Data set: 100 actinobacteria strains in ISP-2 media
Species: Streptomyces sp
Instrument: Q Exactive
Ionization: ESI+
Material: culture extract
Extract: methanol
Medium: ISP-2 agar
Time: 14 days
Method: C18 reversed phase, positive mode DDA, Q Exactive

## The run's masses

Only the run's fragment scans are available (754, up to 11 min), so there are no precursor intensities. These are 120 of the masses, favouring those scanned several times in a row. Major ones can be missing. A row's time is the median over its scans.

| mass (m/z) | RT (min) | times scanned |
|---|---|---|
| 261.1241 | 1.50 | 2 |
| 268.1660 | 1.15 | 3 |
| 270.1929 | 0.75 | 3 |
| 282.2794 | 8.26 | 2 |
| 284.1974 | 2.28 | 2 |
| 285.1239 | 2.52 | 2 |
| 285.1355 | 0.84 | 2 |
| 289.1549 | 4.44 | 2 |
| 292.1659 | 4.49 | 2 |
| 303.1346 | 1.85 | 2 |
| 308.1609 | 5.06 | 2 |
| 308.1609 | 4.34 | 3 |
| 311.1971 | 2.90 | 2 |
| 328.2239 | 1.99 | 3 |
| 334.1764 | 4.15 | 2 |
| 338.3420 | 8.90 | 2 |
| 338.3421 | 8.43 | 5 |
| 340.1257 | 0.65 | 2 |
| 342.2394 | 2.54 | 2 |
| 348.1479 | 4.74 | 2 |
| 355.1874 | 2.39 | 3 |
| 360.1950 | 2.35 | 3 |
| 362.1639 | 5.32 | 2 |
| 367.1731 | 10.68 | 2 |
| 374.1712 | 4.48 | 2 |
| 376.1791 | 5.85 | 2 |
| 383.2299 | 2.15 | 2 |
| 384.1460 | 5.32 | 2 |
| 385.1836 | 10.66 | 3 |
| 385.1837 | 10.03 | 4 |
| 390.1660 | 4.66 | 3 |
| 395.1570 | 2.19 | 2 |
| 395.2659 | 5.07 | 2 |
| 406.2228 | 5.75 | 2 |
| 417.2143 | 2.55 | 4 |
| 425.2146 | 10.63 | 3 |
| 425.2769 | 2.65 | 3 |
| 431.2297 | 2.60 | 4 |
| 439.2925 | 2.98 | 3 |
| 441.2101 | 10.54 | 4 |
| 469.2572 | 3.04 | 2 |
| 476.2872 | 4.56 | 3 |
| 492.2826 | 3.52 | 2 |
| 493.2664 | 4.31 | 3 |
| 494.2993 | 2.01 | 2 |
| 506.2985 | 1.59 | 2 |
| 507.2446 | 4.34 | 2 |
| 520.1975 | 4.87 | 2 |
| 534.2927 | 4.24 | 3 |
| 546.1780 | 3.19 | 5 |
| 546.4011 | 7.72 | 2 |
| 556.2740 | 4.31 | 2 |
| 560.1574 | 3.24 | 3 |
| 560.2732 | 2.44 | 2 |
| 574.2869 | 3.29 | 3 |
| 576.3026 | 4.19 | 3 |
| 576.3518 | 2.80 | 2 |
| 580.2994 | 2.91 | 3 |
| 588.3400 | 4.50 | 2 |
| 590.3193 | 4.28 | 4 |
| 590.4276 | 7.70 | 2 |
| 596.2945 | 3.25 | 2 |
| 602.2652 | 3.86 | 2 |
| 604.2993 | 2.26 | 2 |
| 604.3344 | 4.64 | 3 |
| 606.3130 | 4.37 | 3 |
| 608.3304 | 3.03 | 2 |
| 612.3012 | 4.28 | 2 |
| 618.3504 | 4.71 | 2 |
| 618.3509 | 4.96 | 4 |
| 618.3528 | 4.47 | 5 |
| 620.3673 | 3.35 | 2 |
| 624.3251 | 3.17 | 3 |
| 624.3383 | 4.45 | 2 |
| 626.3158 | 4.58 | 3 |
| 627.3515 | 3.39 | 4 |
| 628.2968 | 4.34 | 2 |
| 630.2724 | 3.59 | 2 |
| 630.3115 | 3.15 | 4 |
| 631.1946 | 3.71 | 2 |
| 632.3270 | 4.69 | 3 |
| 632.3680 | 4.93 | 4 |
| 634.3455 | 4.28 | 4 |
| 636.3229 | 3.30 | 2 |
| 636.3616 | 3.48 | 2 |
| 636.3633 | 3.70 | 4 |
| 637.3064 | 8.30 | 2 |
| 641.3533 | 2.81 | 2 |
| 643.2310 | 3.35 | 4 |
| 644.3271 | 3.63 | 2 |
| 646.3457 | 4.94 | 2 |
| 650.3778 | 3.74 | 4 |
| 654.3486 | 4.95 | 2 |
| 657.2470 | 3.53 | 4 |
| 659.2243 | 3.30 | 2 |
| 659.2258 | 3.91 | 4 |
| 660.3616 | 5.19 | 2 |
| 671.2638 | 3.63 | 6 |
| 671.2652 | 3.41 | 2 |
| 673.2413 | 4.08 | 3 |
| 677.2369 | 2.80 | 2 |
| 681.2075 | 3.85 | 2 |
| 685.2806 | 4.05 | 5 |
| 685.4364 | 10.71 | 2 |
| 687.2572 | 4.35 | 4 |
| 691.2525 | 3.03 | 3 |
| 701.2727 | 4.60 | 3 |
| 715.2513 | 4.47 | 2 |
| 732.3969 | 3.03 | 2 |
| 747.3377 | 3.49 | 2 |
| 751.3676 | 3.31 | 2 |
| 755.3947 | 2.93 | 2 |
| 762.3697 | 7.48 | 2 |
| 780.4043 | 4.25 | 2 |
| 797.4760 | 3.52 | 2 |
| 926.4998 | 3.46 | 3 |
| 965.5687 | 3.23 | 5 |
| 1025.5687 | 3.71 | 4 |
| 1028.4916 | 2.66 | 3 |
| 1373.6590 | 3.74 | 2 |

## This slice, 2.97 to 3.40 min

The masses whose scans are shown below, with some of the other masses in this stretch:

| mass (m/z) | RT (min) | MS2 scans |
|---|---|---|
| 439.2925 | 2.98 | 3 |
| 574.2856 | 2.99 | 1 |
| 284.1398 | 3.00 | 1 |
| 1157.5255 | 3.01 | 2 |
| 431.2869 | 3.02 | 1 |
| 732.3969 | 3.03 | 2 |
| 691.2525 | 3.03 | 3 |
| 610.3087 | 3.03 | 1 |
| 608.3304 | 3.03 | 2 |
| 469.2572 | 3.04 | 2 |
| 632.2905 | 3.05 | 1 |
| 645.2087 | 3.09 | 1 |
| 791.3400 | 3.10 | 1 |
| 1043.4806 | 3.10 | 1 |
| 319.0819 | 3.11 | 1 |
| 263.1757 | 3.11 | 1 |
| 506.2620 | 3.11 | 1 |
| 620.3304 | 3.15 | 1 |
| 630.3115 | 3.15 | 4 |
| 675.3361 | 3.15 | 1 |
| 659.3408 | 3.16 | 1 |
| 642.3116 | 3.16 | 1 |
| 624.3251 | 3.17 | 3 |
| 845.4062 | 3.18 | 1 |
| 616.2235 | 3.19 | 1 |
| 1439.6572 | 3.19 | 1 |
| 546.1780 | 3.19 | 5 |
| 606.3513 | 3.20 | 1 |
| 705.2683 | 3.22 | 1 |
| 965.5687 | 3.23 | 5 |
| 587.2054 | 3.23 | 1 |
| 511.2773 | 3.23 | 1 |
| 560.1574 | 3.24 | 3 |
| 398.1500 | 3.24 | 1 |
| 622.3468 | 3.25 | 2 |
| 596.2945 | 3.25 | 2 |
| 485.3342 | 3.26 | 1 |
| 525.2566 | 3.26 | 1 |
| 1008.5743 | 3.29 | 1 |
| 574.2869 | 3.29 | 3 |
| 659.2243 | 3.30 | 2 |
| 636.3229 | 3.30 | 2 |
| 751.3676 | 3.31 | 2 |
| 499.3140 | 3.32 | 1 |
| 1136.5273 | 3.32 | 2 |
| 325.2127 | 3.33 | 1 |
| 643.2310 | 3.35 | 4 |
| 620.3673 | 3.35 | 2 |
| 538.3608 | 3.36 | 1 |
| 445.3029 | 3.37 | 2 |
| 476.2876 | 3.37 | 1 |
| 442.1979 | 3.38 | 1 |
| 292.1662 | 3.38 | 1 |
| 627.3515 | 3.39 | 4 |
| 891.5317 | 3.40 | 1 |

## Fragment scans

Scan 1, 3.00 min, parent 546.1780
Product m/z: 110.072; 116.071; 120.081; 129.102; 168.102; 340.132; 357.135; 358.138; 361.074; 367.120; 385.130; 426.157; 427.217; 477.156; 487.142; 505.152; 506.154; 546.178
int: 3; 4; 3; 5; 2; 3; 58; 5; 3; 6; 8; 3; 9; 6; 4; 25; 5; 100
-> Low-mass fragments fit 129.102 C6H13N2O+, 116.071 C5H10NO2+. Tentative formulas, best first: C31H24N5O5+, score 0.12; C26H30FN3O7P+, score 0.10. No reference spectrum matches.

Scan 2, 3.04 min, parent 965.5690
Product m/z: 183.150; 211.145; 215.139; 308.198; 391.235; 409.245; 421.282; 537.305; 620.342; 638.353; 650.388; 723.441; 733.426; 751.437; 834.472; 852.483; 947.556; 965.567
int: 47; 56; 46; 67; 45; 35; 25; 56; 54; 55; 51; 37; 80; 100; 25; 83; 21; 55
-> Losses from the precursor: H2O to 947.556. Fragments: 308.198 C16H26N3O3+, 215.139 C10H19N2O3+, 211.145 C11H19N2O2+, 183.150 C10H19N2O+. Likely formula C45H76N10O13 ([M+H]+, ion C45H77N10O13+).
Chance of each structure for C45H76N10O13 [M+H]+: 0.51 CCC(C)C(N)C(=O)N1CCCC1C(=O)N1CCCC1C(=O)NC(CC(C)C)C(=O)NC(C(=O)NC(CCC(N)=O)C(=O)NC(C(=O)N1CCCC1C(=O)NC(C(=O)O)C(C)C)C(C)O)C(C)O; 0.49 other

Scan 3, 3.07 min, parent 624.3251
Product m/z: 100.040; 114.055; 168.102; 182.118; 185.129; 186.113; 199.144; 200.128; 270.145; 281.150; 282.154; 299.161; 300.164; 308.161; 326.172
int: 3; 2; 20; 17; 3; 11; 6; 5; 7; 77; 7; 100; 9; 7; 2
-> Best ion formula, uncertain: C27H47N5NaO10+. A better scan would help confirm this.
Chance of each structure for C27H47N5O10 [M+Na]+: 0.29 O=C1CCC(=O)N(O)CCCCCNC(=O)CCC(=O)N(O)CCCCCOC(=O)CCC(=O)N(O)CCCCCN1; 0.71 other

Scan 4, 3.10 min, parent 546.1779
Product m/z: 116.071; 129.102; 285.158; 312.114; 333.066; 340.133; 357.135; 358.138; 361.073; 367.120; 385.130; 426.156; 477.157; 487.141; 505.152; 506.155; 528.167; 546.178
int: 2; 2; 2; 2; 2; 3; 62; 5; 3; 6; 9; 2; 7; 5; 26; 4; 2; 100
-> No formula scored well. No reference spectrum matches.

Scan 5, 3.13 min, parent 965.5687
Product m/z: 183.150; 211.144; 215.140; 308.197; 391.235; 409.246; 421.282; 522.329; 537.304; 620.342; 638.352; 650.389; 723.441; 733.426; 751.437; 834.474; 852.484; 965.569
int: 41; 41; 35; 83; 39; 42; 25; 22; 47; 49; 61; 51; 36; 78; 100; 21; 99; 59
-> Assigned ions: 308.197 C16H26N3O3+, 215.140 C10H19N2O3+, 211.144 C11H19N2O2+, 183.150 C10H19N2O+. Tentatively CCC(C)C(N)C(=O)N1CCCC1C(=O)N1CCCC1C(=O)NC(CC(C)C)C(=O)NC(C(=O)NC(CCC(N)=O)C(=O)NC(C(=O)N1CCCC1C(=O)NC(C(=O)O)C(C)C)C(C)O)C(C)O or a related isomer (C45H76N10O13, [M+H]+).

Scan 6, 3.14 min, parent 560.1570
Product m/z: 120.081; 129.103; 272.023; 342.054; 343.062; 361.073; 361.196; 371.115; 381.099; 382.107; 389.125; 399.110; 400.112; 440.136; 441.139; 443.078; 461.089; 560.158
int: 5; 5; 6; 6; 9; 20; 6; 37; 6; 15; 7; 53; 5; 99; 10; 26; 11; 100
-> Low-mass fragments fit 129.103 C6H13N2O+, 120.081 C8H10N+. Tentative formulas, best first: C27H30NO10S+, score 0.14. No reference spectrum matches.

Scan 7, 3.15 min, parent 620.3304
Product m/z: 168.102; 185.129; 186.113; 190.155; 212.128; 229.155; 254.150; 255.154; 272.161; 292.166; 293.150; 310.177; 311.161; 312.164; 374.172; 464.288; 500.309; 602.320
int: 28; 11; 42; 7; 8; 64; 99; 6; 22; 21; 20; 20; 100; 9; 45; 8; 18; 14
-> Losses from the precursor: H2O to 602.320. Best ion formula, uncertain: C30H46N5O9+. A better scan would help confirm this.

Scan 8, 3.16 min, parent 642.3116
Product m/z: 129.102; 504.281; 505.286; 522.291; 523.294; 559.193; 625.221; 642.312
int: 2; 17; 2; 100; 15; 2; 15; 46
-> Ion formula C32H44N5O9+; adduct and structure open. Another ion of the same compound would help confirm this.

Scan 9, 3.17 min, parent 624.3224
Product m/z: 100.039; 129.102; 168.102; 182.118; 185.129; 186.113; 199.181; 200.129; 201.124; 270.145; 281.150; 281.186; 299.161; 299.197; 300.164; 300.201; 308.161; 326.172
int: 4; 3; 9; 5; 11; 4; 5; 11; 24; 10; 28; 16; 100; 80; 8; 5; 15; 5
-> Likely formula C27H47N5O10 ([M+Na]+, ion C27H47N5NaO10+). A better scan would help confirm this.
Chance of each structure for C27H47N5O10 [M+Na]+: 0.33 O=C1CCC(=O)N(O)CCCCCNC(=O)CCC(=O)N(O)CCCCCOC(=O)CCC(=O)N(O)CCCCCN1; 0.67 other

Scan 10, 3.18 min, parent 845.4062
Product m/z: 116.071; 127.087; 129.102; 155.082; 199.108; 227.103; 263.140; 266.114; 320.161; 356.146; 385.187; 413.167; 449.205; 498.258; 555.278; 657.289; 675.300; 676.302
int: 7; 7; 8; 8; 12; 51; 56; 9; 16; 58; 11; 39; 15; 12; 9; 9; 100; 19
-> Peaks explained: 263.140 C14H19N2O3+, 199.108 C9H15N2O3+, 155.082 C7H11N2O2+, 129.102 C6H13N2O+, 127.087 C6H11N2O+, 116.071 C5H10NO2+. Likely formula C39H56N8O13 ([M+H]+, ion C39H57N8O13+).

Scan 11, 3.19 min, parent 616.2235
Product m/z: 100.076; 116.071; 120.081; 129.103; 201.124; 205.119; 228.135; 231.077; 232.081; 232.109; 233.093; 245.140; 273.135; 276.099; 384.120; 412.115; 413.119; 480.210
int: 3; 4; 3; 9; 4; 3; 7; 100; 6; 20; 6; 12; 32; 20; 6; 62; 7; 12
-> Fragment formulas: 480.210 C21H30N5O8+, 412.115 C20H18N3O7+, 276.099 C13H14N3O4+, 273.135 C14H17N4O2+, 232.109 C12H14N3O2+, 231.077 C12H11N2O3+. Best ion formula, uncertain: C28H34N5O11+.

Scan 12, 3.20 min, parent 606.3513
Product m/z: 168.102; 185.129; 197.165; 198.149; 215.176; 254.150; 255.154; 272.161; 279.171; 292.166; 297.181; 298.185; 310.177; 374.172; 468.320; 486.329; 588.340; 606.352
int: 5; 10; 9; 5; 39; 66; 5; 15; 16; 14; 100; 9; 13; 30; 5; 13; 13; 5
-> Losses from the precursor: H2O to 588.340. Tentative formulas, best first: C28H53N3O9P+, score 0.36. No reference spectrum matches.

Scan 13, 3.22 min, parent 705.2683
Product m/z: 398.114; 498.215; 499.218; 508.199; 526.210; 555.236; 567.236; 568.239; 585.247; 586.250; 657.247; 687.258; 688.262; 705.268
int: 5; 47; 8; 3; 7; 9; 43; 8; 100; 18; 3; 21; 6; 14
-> Losses from the precursor: H2O to 687.258. Tentative formulas, best first: C34H42FN2O13+, score 0.84; C34H45N2O12S+, score 0.09. The first would be C34H41FN2O13 as [M+H]+. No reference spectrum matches.

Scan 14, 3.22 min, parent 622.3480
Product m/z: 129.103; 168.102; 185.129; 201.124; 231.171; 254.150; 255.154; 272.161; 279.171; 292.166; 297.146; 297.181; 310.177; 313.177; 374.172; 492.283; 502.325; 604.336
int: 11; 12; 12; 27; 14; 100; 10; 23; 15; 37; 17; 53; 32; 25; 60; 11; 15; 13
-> Losses from the precursor: H2O to 604.336. Low-mass fragments fit 129.103 C6H13N2O+. Tentative formulas, best first: C35H48N3O7+, score 0.20. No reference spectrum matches.

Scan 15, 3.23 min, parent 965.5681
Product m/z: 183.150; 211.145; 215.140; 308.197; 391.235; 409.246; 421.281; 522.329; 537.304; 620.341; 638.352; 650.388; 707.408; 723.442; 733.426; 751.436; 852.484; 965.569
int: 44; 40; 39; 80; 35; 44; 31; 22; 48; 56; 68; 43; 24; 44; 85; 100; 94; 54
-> Fragments: 308.197 C16H26N3O3+, 215.140 C10H19N2O3+, 211.145 C11H19N2O2+, 183.150 C10H19N2O+. Tentatively CCC(C)C(N)C(=O)N1CCCC1C(=O)N1CCCC1C(=O)NC(CC(C)C)C(=O)NC(C(=O)NC(CCC(N)=O)C(=O)NC(C(=O)N1CCCC1C(=O)NC(C(=O)O)C(C)C)C(C)O)C(C)O or a related isomer (C45H76N10O13, [M+H]+).

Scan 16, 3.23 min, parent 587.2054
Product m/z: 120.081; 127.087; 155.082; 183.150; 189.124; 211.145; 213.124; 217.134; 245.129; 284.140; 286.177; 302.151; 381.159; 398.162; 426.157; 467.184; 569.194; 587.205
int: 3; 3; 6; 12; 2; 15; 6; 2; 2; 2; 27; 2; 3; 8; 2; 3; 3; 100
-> Losses from the precursor: H2O to 569.194. Fragments: 398.162 C22H25ClN3O2+, 211.145 C11H19N2O2+, 183.150 C10H19N2O+. Best ion formula, uncertain: C32H32ClN4O5+.

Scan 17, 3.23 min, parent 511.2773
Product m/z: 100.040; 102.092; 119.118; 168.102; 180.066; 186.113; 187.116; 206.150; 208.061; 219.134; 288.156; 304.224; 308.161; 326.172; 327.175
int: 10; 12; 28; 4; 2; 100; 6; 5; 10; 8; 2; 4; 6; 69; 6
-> Low-mass fragments fit 119.118 C5H15N2O+, 102.092 C5H12NO+, 100.040 C4H6NO2+. No formula scored well. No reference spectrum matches.

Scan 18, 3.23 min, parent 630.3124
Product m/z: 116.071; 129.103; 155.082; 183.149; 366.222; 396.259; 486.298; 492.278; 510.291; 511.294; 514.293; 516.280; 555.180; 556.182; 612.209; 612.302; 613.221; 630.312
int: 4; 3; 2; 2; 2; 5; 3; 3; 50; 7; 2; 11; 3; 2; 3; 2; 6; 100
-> Low-mass fragments fit 129.103 C6H13N2O+, 116.071 C5H10NO2+. Tentative formulas, best first: C31H44N5O9+, score 0.09. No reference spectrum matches.

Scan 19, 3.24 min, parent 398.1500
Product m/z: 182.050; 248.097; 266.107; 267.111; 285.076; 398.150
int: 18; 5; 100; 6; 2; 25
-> Losses from the precursor: C5H8O4 to 266.107. Peaks explained: 266.107 C11H16N5OS+, 182.050 C6H8N5S+. Likely 2-Methylthioribosyl-trans-zeatin, CSc1nc(NCC=C(C)CO)c2ncn(C3OC(CO)C(O)C3O)c2n1 (C16H23N5O5S, [M+H]+).
Chance of each structure for C16H23N5O5S [M+H]+: 0.71 2-Methylthioribosyl-trans-zeatin, CSc1nc(NCC=C(C)CO)c2ncn(C3OC(CO)C(O)C3O)c2n1; 0.29 other

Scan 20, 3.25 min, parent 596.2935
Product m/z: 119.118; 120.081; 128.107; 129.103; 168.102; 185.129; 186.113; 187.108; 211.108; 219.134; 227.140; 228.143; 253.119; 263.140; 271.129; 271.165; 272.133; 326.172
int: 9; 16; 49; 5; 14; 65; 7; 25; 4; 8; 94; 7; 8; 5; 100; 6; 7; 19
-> Low-mass fragments fit 129.103 C6H13N2O+, 128.107 C7H14NO+, 120.081 C8H10N+, 119.118 C5H15N2O+. No formula scored well. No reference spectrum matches.

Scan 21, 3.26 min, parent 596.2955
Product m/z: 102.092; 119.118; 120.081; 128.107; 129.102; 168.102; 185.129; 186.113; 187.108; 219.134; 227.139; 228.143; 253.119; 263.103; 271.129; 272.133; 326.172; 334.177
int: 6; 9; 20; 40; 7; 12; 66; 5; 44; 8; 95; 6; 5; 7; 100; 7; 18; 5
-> Low-mass fragments fit 129.102 C6H13N2O+, 128.107 C7H14NO+, 120.081 C8H10N+, 119.118 C5H15N2O+, 102.092 C5H12NO+. No formula scored well. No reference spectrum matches.

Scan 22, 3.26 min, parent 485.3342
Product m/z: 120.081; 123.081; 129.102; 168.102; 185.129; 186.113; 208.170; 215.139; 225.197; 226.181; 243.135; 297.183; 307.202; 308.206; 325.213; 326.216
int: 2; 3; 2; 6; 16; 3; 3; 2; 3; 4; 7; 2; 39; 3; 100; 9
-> Tentative formulas, best first: C24H45N4O6+, score 0.12. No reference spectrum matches.

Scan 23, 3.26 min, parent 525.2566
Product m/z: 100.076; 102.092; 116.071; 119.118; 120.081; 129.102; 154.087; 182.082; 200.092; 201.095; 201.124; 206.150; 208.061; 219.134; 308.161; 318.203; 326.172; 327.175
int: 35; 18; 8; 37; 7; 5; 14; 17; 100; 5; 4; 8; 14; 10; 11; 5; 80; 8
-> Low-mass fragments fit 154.087 C8H12NO2+, 119.118 C5H15N2O+, 116.071 C5H10NO2+, 102.092 C5H12NO+, 100.076 C5H10NO+. No formula scored well. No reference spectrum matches.

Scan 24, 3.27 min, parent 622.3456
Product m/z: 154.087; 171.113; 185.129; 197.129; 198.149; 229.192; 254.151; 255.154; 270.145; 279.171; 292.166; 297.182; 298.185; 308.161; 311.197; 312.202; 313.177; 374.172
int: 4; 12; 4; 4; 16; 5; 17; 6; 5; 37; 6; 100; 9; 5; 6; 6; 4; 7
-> Assigned ions: 297.182 C15H25N2O4+, 279.171 C15H23N2O3+, 254.151 C12H20N3O3+, 198.149 C11H20NO2+. Best ion formula, uncertain: C30H48N5O9+.
Chance of each structure for C30H47N5O9 [M+H]+: 0.20 CCCC1NC(=O)C(NC(=O)C(N)CCC(=O)O)C(C)(C)OCCCCC(C(O)CNc2ccc(CC(=O)O)cc2)NC1=O; 0.80 other

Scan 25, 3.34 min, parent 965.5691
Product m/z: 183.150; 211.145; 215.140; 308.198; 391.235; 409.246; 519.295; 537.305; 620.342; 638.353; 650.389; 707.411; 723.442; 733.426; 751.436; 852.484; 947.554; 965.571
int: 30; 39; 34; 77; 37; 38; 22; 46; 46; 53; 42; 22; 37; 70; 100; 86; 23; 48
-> Fragments: 308.198 C16H26N3O3+, 215.140 C10H19N2O3+, 211.145 C11H19N2O2+. Likely formula C45H76N10O13 ([M+H]+, ion C45H77N10O13+).
Chance of each structure for C45H76N10O13 [M+H]+: 0.51 CCC(C)C(N)C(=O)N1CCCC1C(=O)N1CCCC1C(=O)NC(CC(C)C)C(=O)NC(C(=O)NC(CCC(N)=O)C(=O)NC(C(=O)N1CCCC1C(=O)NC(C(=O)O)C(C)C)C(C)O)C(C)O; 0.49 other

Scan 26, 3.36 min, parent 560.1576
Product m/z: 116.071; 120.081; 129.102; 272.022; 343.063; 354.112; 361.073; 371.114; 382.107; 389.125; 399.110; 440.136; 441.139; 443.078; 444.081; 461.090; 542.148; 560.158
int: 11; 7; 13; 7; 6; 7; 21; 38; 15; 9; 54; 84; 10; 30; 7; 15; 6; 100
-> Low-mass fragments fit 129.102 C6H13N2O+, 120.081 C8H10N+, 116.071 C5H10NO2+. No formula scored well. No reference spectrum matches.

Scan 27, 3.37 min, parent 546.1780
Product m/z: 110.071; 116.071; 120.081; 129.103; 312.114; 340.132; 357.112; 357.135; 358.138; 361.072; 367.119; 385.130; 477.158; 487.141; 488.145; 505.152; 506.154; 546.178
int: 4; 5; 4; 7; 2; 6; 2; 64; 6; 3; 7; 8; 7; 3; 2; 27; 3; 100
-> Low-mass fragments fit 129.103 C6H13N2O+, 120.081 C8H10N+, 116.071 C5H10NO2+. No formula scored well. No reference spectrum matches.

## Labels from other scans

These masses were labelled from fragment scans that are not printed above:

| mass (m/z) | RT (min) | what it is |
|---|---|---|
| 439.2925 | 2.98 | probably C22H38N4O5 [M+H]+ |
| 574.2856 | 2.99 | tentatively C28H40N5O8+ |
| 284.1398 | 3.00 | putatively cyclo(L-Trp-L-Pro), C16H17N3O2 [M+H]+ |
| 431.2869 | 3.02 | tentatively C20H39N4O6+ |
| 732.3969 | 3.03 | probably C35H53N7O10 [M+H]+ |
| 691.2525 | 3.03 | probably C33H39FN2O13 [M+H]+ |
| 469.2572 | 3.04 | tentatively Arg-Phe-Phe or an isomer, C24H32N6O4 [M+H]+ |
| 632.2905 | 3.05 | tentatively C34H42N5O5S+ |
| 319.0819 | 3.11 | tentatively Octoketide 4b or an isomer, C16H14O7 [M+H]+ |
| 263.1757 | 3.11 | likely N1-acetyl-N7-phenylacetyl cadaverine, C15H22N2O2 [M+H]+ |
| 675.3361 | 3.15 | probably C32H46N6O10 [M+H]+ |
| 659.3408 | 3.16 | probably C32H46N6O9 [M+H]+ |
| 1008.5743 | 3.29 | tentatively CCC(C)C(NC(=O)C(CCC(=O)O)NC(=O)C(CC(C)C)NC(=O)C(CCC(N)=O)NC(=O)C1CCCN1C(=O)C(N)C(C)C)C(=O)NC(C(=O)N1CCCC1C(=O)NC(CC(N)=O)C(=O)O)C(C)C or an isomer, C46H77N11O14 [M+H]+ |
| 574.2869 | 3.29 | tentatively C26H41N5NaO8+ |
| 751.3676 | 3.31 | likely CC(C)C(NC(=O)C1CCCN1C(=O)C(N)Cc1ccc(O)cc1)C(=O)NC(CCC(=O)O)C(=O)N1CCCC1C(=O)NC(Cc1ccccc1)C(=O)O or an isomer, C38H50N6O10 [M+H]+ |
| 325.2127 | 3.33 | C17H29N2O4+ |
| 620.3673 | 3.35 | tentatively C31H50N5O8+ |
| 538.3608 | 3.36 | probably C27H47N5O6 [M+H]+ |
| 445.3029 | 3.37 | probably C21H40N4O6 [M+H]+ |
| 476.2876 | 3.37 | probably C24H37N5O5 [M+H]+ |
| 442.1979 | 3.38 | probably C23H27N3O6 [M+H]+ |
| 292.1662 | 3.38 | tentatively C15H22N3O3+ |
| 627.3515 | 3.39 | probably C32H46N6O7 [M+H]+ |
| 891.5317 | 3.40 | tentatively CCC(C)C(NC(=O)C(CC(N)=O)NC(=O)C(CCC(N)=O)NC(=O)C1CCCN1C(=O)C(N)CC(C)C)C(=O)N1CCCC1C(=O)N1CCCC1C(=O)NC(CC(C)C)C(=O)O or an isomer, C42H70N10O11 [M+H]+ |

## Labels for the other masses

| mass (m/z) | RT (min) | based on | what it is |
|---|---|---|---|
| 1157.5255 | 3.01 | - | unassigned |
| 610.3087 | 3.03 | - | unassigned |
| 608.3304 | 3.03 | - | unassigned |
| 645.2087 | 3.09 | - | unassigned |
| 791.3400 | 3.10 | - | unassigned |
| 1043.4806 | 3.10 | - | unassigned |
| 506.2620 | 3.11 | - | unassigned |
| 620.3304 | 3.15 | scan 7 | tentatively C30H46N5O9+ |
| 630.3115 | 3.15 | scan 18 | unassigned |
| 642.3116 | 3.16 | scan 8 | probably C32H44N5O9+ |
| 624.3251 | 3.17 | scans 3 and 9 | probably C27H47N5O10 [M+Na]+ |
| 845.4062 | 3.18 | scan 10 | probably C39H56N8O13 [M+H]+ |
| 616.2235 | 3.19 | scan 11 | tentatively C28H34N5O11+ |
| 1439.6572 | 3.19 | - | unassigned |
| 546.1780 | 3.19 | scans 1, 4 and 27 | unassigned |
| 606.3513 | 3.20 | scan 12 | unassigned |
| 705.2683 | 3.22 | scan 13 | unassigned |
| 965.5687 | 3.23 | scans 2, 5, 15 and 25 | tentatively CCC(C)C(N)C(=O)N1CCCC1C(=O)N1CCCC1C(=O)NC(CC(C)C)C(=O)NC(C(=O)NC(CCC(N)=O)C(=O)NC(C(=O)N1CCCC1C(=O)NC(C(=O)O)C(C)C)C(C)O)C(C)O or an isomer, C45H76N10O13 [M+H]+ |
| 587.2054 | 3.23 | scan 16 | tentatively C32H32ClN4O5+ |
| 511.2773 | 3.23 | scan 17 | unassigned |
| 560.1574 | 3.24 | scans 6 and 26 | unassigned |
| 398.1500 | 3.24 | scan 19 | likely 2-Methylthioribosyl-trans-zeatin, C16H23N5O5S [M+H]+ |
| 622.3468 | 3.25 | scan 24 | tentatively C30H48N5O9+ |
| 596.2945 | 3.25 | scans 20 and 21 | unassigned |
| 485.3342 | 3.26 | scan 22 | unassigned |
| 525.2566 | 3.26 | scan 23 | unassigned |
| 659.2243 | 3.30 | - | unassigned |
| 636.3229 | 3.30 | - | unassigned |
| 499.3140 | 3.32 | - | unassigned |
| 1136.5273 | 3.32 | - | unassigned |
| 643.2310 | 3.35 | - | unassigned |